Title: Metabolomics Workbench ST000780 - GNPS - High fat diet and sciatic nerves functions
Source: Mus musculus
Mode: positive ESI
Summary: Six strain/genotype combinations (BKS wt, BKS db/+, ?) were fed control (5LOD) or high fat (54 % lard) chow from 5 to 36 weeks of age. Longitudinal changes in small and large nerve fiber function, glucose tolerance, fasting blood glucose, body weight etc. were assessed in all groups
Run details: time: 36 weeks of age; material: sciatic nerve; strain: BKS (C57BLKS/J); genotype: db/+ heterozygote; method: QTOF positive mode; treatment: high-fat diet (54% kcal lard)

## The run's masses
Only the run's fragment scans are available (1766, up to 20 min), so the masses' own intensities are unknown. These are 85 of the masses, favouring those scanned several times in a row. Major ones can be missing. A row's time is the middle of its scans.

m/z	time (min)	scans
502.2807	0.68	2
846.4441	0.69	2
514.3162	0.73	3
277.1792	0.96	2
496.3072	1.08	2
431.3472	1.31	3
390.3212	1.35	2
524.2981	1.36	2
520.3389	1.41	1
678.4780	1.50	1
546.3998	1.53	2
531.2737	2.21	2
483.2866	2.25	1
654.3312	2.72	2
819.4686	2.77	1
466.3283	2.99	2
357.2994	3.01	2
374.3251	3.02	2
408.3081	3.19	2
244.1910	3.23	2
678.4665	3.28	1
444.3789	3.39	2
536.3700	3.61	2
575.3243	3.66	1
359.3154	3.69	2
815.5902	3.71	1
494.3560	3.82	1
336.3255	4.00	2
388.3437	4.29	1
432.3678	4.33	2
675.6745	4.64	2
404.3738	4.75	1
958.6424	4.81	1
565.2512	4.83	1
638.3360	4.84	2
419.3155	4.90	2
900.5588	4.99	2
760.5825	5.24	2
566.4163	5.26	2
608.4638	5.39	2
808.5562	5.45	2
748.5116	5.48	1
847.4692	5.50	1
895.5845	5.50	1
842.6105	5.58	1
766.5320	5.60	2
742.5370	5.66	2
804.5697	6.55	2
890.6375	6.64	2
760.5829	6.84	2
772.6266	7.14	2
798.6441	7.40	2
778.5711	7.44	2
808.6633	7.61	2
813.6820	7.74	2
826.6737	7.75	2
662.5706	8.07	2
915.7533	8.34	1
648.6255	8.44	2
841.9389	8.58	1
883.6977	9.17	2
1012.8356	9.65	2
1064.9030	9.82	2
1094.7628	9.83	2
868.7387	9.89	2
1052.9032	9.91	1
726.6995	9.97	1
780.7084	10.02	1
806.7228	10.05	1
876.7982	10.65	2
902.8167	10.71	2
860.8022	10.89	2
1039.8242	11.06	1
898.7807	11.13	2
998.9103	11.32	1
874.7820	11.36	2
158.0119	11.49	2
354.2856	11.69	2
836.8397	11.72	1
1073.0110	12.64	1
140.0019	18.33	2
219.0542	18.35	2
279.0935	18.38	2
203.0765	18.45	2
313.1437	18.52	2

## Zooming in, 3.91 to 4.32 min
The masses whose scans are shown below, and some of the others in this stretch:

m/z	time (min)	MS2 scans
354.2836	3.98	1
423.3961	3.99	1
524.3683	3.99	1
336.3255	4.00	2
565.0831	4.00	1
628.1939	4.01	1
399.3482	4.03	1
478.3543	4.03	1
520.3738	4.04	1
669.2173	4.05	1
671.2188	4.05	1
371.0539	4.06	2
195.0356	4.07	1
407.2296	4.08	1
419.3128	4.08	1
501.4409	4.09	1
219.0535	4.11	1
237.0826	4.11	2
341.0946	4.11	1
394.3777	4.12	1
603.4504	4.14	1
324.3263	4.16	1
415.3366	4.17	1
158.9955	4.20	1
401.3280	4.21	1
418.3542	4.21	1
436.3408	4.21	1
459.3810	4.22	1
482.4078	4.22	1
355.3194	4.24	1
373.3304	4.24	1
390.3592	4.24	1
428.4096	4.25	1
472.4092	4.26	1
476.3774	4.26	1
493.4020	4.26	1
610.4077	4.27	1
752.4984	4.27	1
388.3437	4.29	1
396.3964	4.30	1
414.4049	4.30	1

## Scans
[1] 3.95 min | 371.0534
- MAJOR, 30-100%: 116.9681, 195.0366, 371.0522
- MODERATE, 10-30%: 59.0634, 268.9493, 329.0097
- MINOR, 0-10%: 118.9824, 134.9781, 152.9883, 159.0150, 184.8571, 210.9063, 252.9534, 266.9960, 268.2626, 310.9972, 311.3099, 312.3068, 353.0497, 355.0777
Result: Likely metal adduct ion. This scan alone may not settle the call.

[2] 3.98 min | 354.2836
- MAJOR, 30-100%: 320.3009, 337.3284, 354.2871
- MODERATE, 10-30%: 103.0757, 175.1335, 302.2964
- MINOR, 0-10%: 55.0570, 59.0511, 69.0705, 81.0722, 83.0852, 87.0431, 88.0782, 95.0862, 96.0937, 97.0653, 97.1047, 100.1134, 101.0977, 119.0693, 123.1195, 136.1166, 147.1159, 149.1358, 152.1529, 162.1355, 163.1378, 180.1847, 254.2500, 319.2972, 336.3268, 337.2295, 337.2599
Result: Best ion formula, uncertain: C17H40NO6+. This spectrum alone may not be enough to confirm it. Much of the strong signal is not assigned to this ion.

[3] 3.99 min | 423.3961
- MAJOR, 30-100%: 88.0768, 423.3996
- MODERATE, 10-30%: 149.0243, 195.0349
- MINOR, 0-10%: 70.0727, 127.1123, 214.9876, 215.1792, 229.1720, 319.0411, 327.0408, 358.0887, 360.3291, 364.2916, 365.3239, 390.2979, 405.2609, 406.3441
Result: Low-mass fragments fit 88.0768 C4H10NO+. Ranked ion formulas (unconfirmed): C26H51N2O2+, score 0.17.

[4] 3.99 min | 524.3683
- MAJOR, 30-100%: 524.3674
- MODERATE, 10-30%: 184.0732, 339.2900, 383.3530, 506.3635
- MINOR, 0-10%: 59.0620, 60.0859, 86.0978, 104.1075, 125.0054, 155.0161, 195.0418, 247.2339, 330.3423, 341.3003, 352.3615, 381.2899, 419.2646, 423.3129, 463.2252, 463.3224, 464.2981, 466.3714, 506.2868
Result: Composition C26H55NO7P+; not identified further. Class: Glycerophospholipids.
Annotated peaks: 524.3674 precursor | 506.3635 C26H53NO6P+ (H2O lost) | 463.3224 C24H48O6P+ (C2H7NO lost) | 383.3530 C24H47O3+ | 339.2900 C21H39O3+ | 184.0732 C5H15NO4P+ | 104.1075 C5H14NO+

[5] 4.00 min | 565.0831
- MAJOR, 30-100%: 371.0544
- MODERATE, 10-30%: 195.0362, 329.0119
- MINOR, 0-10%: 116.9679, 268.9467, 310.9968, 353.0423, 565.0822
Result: Ranked ion formulas (unconfirmed): C27H22N2O8PS+, score 0.10.

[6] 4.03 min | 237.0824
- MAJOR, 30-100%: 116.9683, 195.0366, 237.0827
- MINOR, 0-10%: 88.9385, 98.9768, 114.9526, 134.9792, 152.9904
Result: Likely inorganic or metal-containing ion.

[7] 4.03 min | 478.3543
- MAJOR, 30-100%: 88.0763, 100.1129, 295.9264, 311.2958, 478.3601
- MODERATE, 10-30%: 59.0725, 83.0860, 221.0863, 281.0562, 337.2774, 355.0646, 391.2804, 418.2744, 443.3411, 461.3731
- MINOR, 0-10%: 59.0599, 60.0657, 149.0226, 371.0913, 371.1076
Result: Low-mass fragments fit 100.1129 C6H14N+, 88.0763 C4H10NO+, 83.0860 C6H11+, 59.0599 C2H7N2+.

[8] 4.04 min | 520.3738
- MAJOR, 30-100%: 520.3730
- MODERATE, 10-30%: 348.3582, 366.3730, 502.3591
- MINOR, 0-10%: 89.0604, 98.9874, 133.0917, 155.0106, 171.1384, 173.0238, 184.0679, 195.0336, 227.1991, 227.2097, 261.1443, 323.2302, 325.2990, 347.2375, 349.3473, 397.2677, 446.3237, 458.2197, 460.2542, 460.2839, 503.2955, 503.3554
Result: Best ion formula, uncertain: C27H55NO6P+.

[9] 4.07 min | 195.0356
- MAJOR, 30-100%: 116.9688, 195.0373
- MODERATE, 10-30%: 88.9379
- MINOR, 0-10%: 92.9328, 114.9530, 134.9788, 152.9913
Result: Likely inorganic or metal-containing ion.

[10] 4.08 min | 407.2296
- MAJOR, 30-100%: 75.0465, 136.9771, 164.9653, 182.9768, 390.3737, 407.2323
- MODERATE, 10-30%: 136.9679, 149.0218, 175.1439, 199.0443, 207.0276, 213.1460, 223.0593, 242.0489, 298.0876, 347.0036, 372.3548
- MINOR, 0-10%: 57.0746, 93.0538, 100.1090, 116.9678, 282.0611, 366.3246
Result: Best ion formula, uncertain: C20H39O4S2+. This scan alone may not settle the call.

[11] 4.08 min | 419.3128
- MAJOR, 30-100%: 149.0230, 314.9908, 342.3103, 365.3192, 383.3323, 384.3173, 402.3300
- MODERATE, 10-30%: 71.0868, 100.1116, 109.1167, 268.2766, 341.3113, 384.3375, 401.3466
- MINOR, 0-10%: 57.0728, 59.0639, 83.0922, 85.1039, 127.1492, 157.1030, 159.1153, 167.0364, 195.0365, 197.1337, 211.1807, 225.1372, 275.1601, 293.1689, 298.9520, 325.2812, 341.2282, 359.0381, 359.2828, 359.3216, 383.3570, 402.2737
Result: Ion C26H43O4+, likely [M+H]+ of C26H42O4; structure open.

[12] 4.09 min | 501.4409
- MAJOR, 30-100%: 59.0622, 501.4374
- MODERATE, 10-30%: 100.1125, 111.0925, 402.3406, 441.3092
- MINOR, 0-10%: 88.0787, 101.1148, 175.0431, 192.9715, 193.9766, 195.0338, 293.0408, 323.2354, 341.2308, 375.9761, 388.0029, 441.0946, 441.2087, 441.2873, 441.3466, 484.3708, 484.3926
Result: Low-mass fragments fit 111.0925 C6H11N2+, 100.1125 C6H14N+.

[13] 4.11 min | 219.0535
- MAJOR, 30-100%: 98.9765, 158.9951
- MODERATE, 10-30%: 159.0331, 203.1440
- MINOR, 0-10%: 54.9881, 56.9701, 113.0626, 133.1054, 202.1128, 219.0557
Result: Likely metal adduct ion.

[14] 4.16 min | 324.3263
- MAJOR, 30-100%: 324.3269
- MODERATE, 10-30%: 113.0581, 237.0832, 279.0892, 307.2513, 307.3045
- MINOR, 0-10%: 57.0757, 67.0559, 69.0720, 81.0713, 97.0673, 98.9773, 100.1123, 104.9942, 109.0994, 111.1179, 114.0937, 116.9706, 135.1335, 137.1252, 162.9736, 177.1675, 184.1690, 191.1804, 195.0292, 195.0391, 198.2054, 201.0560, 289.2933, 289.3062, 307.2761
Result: Composition C21H42NO+; not identified further. This scan alone may not settle the call.

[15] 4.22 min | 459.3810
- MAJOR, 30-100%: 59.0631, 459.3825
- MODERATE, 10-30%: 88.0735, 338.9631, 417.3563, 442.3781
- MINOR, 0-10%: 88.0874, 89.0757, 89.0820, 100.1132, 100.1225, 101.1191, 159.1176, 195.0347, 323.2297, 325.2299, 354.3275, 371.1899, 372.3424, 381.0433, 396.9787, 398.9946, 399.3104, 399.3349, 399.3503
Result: Best ion formula, uncertain: C25H51N2O5+. This ion alone may not settle the call.

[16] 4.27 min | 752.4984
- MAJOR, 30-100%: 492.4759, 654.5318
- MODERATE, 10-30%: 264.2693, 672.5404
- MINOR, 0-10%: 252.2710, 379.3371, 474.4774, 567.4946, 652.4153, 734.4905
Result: Ion C38H74NO11S+, likely [M+H]+ of C38H73NO11S; structure open. Class: Sphingolipids.
Annotated peaks: 734.4905 C38H72NO10S+ (H2O lost) | 672.5404 C38H74NO8+ (SO3 lost) | 654.5318 C38H72NO7+ (H2O4S lost) | 492.4759 C32H62NO2+ | 264.2693 C18H34N+

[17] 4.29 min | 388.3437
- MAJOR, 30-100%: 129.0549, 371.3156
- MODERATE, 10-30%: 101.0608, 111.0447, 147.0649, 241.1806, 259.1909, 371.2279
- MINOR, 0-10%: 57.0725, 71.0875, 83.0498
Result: [M+NH4]+ of C22H42O4, probably Di(2-ethylhexyl) adipate, CCCCC(CC)COC(=O)CCCCC(=O)OCC(CC)CCCC. Class: Fatty Acyls.
Possible structures for C22H42O4 [M+NH4]+ (probability): Di(2-ethylhexyl) adipate, CCCCC(CC)COC(=O)CCCCC(=O)OCC(CC)CCCC, p=0.85 | Dioctyl adipate, CCCCCCCCOC(=O)CCCCC(=O)OCCCCCCCC, p=0.07 | not listed, p=0.08
Annotated peaks: 371.3156 C22H43O4+ (NH3 lost) | 259.1909 C14H27O4+ (piece *OC(=O)CCCCC(=O)OCC(CC)CCCC) | 147.0649 C6H11O4+ | 129.0549 C6H9O3+ | 111.0447 C6H7O2+ | 101.0608 C5H9O2+

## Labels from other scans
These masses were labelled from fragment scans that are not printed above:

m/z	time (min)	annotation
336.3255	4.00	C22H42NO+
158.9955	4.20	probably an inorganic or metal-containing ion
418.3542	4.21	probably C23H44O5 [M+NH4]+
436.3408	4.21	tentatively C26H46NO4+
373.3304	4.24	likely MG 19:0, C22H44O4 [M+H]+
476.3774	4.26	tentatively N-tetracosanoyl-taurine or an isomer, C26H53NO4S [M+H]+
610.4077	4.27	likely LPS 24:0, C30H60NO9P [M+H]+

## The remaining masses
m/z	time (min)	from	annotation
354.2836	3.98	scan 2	tentatively C17H40NO6+ (the spectrum may be mixed)
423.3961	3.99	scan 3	unassigned
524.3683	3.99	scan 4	C26H55NO7P+
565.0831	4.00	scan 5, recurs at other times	unassigned (perhaps background, or a peak's tail)
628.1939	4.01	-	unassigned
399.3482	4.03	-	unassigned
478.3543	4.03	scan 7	unassigned
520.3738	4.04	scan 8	tentatively C27H55NO6P+
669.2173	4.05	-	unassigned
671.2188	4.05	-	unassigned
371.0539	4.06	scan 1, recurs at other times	probably a metal adduct ion (perhaps background, or a peak's tail)
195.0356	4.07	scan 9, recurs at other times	probably an inorganic or metal-containing ion (perhaps background, or a peak's tail)
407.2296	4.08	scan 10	tentatively C20H39O4S2+
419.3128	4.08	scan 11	probably C26H42O4 [M+H]+
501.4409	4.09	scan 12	unassigned
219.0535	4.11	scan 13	probably a metal adduct ion
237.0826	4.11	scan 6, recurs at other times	probably an inorganic or metal-containing ion (perhaps background, or a peak's tail)
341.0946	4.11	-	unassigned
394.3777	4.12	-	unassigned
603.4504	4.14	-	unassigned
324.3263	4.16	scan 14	probably C21H42NO+
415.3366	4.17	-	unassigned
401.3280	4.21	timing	probably [M+H]+ of the molecule that gives 418.3542 (C23H44O5)
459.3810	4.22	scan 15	tentatively C25H51N2O5+
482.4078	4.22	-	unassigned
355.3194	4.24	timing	probably [M+H-H2O]+ of the molecule that gives 373.3304 (likely MG 19:0)
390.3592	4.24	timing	probably [M+NH4]+ of the molecule that gives 373.3304 (likely MG 19:0)
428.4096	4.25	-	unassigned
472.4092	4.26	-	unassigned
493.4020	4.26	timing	probably [M+NH4]+ of the molecule that gives 476.3774 (tentatively N-tetracosanoyl-taurine or an isomer)
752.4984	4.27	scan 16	probably C38H73NO11S [M+H]+
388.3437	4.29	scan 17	likely Di(2-ethylhexyl) adipate, C22H42O4 [M+NH4]+, usually a lab contaminant
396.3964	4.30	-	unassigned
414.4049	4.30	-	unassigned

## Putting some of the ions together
- At 4.21 min, 2 masses probably come from one molecule, C23H44O5: 418.3542 [M+NH4]+ and 401.3280 [M+H]+.
- At 4.24 min, 3 masses probably come from one molecule, likely MG 19:0 (C22H44O4): 373.3304 [M+H]+, 390.3592 [M+NH4]+ and 355.3194 [M+H-H2O]+.
- At 4.26 min, 2 masses probably come from one molecule, tentatively N-tetracosanoyl-taurine or an isomer (C26H53NO4S): 476.3774 [M+H]+ and 493.4020 [M+NH4]+.